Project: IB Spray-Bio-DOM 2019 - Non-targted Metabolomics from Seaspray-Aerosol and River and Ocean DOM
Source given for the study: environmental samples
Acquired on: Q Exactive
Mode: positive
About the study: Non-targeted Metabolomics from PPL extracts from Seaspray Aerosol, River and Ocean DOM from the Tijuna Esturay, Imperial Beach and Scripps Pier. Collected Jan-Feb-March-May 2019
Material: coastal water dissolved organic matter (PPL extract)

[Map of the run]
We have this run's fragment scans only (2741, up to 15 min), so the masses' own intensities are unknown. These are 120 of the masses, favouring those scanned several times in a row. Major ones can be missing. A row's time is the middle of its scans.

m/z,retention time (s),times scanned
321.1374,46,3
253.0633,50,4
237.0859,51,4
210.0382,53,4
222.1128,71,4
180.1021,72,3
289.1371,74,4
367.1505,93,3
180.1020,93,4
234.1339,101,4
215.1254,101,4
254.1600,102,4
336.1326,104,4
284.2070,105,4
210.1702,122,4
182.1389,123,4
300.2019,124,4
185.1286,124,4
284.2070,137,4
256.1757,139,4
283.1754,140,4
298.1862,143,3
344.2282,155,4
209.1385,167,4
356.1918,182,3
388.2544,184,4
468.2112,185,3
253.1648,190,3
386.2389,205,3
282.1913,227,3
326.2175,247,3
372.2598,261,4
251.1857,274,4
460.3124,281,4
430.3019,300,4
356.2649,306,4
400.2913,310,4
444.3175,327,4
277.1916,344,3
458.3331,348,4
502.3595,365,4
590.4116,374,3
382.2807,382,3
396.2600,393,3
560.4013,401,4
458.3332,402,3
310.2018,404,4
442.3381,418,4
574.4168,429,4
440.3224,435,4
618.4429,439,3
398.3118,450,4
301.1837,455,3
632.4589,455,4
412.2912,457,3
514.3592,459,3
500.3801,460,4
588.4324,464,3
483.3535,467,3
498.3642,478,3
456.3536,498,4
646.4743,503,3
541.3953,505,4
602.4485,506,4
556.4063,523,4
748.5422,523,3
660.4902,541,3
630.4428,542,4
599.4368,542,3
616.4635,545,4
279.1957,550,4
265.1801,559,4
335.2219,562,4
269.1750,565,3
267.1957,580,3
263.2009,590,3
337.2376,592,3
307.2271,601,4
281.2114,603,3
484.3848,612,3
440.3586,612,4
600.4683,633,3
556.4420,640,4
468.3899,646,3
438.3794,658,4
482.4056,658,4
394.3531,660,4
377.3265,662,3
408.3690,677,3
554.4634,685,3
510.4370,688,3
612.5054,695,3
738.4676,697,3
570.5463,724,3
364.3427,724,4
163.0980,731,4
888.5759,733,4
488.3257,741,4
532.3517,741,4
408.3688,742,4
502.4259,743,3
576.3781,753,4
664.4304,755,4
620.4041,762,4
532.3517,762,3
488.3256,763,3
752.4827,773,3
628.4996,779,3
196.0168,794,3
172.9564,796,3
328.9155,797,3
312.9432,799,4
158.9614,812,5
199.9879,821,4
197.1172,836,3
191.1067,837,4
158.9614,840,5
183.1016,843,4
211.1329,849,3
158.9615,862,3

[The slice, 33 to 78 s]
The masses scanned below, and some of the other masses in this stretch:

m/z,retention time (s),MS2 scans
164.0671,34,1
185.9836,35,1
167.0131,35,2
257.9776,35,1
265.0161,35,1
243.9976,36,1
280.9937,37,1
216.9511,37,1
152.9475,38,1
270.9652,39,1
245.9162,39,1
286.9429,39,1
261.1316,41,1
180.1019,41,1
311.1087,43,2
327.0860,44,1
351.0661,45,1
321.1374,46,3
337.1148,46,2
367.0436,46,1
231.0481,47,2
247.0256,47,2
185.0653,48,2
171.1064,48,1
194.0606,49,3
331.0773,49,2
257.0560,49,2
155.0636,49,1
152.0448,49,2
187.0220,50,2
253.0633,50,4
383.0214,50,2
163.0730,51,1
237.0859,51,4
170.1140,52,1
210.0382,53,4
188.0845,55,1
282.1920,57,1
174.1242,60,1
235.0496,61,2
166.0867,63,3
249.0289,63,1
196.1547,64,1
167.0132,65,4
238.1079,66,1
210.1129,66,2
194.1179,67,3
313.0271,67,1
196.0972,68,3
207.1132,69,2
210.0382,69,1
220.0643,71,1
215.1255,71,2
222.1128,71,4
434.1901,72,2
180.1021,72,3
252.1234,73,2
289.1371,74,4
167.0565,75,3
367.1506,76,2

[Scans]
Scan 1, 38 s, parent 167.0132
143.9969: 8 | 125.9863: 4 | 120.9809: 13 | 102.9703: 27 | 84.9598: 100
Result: Likely inorganic or metal-containing ion.

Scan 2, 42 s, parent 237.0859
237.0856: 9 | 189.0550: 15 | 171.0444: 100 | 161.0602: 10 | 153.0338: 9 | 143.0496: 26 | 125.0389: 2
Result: Likely calcium adduct ion: CaC11H19NS+.

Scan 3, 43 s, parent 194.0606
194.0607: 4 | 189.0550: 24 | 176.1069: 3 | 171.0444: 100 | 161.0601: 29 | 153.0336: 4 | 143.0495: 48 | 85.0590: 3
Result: Likely calcium adduct ion: CaC7H12N3O+.

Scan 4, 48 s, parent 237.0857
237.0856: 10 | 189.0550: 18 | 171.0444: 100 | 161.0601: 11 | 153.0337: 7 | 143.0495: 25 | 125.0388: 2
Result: Likely calcium adduct ion: CaC11H19NS+.

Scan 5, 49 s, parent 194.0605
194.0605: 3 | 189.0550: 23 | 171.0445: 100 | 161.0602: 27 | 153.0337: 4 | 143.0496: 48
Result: Likely calcium adduct ion: CaC7H12N3O+.

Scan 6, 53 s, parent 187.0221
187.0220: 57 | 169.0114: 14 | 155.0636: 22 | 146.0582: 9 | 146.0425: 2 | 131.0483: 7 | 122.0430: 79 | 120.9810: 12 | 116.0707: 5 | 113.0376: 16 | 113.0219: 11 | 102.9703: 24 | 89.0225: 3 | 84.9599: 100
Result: Mass differences fit H2O to 169.0114, C2H2O3 to 113.0219.

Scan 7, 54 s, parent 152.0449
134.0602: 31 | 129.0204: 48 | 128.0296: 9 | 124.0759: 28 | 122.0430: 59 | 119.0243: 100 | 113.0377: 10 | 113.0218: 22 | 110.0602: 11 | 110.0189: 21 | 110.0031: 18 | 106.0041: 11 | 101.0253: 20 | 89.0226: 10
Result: Mass differences fit C2H6O to 106.0041.

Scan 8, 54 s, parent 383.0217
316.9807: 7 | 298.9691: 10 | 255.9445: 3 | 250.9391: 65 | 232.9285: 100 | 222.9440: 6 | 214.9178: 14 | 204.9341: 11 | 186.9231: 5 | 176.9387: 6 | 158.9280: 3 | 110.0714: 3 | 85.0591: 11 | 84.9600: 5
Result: Likely inorganic or metal-containing ion.

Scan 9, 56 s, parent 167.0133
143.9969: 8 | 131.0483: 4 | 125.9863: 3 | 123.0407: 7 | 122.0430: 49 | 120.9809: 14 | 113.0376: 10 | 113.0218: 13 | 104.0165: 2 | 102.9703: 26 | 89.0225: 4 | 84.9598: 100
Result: Likely calcium adduct ion: CaC5H7N2O2+.

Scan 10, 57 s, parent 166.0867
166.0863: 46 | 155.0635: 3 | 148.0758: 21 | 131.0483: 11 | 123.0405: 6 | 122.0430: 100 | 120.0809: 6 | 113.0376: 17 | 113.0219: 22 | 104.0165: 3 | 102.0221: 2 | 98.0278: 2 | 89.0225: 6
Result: Ion formula probably C9H12NO2+. Much of the strong signal is not assigned to this ion.

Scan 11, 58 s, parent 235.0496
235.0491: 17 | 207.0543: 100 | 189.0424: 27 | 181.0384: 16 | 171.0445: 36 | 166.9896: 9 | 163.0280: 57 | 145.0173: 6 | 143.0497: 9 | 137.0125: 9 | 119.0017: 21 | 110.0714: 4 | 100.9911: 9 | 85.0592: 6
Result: Likely calcium adduct ion: CaC8H14NO3Na+.

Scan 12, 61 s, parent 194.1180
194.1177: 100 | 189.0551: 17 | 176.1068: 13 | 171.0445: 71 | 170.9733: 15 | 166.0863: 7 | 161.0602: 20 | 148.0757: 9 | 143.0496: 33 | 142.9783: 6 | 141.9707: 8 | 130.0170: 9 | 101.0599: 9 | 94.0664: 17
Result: Composition C11H16NO2+; not identified further. A better scan would help confirm this.

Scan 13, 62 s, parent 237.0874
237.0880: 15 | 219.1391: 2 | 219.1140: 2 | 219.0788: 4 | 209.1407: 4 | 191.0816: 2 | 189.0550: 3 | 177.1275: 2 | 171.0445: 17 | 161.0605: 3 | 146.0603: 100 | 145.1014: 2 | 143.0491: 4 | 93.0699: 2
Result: Composition C11H13N2O4+; not identified further. A better scan would help confirm this.
Candidates for C11H12N2O4 [M+H]+, with the chance of each: 3-(3-hydroxy-2-oxo-2,3-dihydro-1H-indol-3-yl)-alanine, NC(CC1(O)C(=O)Nc2ccccc21)C(=O)O, p=31%; O=C(O)C(Cc1c[nH]c2ccc(O)cc12)NO, p=5%; Formylkynurenine, NC(CC(=O)c1ccccc1NC=O)C(=O)O, p=4%; not listed, p=60%
Annotated peaks: 237.0880 C11H13N2O4+ precursor; 146.0603 C9H8NO+ (loss of C2H5NO3)

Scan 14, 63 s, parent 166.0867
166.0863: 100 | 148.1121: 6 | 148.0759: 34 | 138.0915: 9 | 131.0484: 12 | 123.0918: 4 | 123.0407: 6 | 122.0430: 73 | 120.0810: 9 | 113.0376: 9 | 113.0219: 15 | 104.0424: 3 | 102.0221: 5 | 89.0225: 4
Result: Ion formula probably C9H12NO2+.

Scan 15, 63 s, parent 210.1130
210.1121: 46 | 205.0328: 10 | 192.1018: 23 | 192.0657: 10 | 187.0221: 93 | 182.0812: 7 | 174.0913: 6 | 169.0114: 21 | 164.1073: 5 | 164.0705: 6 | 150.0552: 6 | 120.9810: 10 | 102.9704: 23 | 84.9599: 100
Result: Ion formula probably C11H16NO3+. Much of the strong signal is not assigned to this ion.

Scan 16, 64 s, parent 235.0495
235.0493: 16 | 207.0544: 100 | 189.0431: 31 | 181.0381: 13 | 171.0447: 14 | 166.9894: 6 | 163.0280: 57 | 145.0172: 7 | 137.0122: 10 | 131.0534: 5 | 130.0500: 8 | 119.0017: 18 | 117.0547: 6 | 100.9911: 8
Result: Likely metal adduct ion.

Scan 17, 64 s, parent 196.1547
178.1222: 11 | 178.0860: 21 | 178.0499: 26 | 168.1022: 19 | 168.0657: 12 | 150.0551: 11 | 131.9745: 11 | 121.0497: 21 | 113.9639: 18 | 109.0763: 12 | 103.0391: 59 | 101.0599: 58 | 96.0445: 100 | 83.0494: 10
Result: Composition C8H22NO4+; not identified further. Another ion of the same compound would help confirm this.

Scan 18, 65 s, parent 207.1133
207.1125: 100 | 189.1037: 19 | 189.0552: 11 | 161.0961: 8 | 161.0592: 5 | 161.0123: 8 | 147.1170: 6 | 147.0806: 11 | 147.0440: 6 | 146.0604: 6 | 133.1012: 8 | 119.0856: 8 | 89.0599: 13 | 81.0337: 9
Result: C11H15N2O2+; most likely C11H14N2O2 as [M+H]+. No structure assigned.
Annotated peaks: 207.1125 C11H15N2O2+ precursor; 161.0592 C10H9O2+ (loss of CH6N2); 147.0806 C10H11O+ (loss of CH4N2O); 147.0440 C9H7O2+ (loss of C2H8N2); 146.0604 C9H8NO+ (loss of C2H7NO); 119.0856 C9H11+ (loss of C2H4N2O2); 81.0337 C5H5O+

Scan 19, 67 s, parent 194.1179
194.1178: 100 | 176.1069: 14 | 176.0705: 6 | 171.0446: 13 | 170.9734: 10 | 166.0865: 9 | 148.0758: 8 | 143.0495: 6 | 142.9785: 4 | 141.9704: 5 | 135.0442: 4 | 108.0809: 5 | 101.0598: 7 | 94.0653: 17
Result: Composition C11H16NO2+; not identified further. A better scan would help confirm this.
Candidates for C11H15NO2 [M+H]+, with the chance of each: ethyl 2-cyano-2-prop-2-enylpent-4-enoate, C=CCC(C#N)(CC=C)C(=O)OCC, p=11%; not listed, p=89%
Annotated peaks: 194.1178 C11H16NO2+ precursor; 176.1069 C11H14NO+ (loss of H2O); 166.0865 C9H12NO2+ (loss of C2H4); 148.0758 C9H10NO+ (loss of C2H6O); 135.0442 C8H7O2+ (loss of C3H9N); 108.0809 C7H10N+ (loss of C4H6O2); 101.0598 C5H9O2+ (loss of C6H7N); 94.0653 C6H8N+

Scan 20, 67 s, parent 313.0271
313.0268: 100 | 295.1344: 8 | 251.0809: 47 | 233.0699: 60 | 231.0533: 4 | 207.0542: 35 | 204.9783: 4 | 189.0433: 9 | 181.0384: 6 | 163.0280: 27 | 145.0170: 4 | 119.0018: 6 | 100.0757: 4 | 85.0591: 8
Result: Mass differences fit SO3 to 233.0699. Small ions: 100.0757 C5H10NO+.

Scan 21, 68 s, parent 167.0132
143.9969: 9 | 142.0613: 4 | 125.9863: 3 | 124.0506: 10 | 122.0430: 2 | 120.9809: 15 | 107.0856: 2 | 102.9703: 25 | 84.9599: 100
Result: Likely inorganic or metal-containing ion. A better scan would help confirm this.

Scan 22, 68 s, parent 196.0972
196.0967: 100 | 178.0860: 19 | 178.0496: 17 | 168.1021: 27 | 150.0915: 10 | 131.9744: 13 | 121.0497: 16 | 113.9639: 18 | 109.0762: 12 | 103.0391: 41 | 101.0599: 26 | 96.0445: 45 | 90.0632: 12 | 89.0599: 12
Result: C10H14NO3+; most likely C10H13NO3 as [M+H]+. No structure assigned.
Annotated peaks: 196.0967 C10H14NO3+ precursor; 178.0860 C10H12NO2+ (loss of H2O); 168.1021 C9H14NO2+ (loss of CO); 150.0915 C9H12NO+ (loss of CH2O2); 103.0391 C4H7O3+ (loss of C6H7N); 101.0599 C5H9O2+ (loss of C5H5NO); 96.0445 C5H6NO+; 89.0599 C4H9O2+

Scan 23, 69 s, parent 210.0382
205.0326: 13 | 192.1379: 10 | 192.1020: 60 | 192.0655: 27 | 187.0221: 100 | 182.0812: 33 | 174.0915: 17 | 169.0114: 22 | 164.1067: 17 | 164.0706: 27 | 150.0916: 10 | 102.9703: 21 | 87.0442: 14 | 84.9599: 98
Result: Small ions: 87.0442 C4H7O2+.

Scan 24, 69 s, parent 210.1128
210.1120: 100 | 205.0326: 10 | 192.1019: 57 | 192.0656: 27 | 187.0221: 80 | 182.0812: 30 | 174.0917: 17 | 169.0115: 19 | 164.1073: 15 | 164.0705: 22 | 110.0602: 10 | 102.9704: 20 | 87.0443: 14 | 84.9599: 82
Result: Ion formula probably C11H16NO3+.

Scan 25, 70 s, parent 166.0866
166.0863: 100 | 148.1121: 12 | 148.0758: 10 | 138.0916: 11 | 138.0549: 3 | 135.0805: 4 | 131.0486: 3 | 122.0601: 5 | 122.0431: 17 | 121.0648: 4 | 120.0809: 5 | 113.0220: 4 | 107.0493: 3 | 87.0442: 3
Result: Composition C9H12NO2+; not identified further.
Annotated peaks: 166.0863 C9H12NO2+ precursor; 148.0758 C9H10NO+ (loss of H2O); 138.0916 C8H12NO+ (loss of CO); 138.0549 C7H8NO2+ (loss of C2H4); 131.0486 C9H7O+ (loss of H2O + NH3); 122.0601 C7H8NO+ (loss of C2H4O); 121.0648 C8H9O+ (loss of CH3NO); 120.0809 C8H10N+ (loss of CH2O2); 107.0493 C7H7O+ (loss of C2H5NO); 87.0442 C4H7O2+ (loss of C5H5N)

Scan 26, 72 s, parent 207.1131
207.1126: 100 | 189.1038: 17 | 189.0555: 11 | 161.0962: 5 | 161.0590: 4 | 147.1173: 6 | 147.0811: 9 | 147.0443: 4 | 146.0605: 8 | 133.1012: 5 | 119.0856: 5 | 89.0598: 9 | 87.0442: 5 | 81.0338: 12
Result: C11H15N2O2+; most likely C11H14N2O2 as [M+H]+. No structure assigned.
Annotated peaks: 207.1126 C11H15N2O2+ precursor; 161.0590 C10H9O2+ (loss of CH6N2); 147.0811 C10H11O+ (loss of CH4N2O); 147.0443 C9H7O2+ (loss of C2H8N2); 146.0605 C9H8NO+ (loss of C2H7NO); 119.0856 C9H11+ (loss of C2H4N2O2); 87.0442 C4H7O2+; 81.0338 C5H5O+

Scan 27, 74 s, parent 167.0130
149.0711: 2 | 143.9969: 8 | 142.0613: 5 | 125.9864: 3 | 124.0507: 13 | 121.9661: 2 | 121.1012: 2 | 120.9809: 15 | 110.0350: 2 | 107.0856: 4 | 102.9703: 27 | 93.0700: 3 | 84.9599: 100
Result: Likely inorganic or metal-containing ion. A better scan would help confirm this.

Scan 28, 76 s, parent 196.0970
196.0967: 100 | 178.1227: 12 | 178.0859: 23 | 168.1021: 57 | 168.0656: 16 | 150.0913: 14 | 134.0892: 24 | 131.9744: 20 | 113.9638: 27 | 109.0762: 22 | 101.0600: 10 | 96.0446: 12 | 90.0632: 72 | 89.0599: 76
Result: Ion formula probably C10H14NO3+.
Annotated peaks: 196.0967 C10H14NO3+ precursor; 178.0859 C10H12NO2+ (loss of H2O); 168.1021 C9H14NO2+ (loss of CO); 168.0656 C8H10NO3+ (loss of C2H4); 150.0913 C9H12NO+ (loss of CH2O2); 101.0600 C5H9O2+ (loss of C5H5NO); 96.0446 C5H6NO+; 89.0599 C4H9O2+

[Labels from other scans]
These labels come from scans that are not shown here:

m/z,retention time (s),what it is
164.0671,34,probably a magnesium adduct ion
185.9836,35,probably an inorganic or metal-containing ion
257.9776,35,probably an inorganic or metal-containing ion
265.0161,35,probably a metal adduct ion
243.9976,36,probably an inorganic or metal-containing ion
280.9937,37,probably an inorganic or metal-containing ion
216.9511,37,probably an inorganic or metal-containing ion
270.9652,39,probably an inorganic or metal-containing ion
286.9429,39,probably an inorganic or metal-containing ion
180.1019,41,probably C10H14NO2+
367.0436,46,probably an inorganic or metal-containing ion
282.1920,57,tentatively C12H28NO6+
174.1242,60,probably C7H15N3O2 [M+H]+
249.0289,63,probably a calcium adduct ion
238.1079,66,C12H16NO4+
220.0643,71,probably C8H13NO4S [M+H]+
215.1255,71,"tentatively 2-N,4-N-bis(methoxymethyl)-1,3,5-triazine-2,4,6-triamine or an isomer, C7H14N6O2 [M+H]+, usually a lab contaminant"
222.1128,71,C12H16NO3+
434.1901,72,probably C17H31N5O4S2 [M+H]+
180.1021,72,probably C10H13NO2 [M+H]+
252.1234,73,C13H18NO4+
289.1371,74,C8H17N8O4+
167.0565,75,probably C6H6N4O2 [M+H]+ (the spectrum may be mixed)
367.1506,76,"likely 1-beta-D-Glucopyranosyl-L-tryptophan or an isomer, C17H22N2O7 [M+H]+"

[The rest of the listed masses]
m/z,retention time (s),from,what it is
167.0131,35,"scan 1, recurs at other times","probably an inorganic or metal-containing ion (perhaps background, or a peak's tail)"
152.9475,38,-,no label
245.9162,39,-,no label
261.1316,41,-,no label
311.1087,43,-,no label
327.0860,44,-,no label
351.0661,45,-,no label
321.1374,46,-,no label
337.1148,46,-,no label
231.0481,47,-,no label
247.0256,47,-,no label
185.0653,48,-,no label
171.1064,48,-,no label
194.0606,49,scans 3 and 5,probably a calcium adduct ion
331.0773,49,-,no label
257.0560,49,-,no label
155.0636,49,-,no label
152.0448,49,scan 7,no label
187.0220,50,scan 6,no label
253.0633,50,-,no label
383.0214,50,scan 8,probably an inorganic or metal-containing ion
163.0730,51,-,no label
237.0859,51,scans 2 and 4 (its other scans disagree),probably a calcium adduct ion
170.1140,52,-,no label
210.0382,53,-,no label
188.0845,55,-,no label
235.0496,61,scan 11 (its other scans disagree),probably a calcium adduct ion
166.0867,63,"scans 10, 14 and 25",tentatively C9H12NO2+ (the spectrum may be mixed)
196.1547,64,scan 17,probably C8H22NO4+
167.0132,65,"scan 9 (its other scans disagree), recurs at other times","probably a calcium adduct ion (perhaps background, or a peak's tail)"
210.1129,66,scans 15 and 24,tentatively C11H16NO3+ (the spectrum may be mixed)
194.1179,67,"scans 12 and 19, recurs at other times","probably C11H16NO2+ (perhaps background, or a peak's tail)"
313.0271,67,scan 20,no label
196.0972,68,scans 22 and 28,probably C10H13NO3 [M+H]+
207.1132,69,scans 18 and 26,probably C11H14N2O2 [M+H]+
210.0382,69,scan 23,no label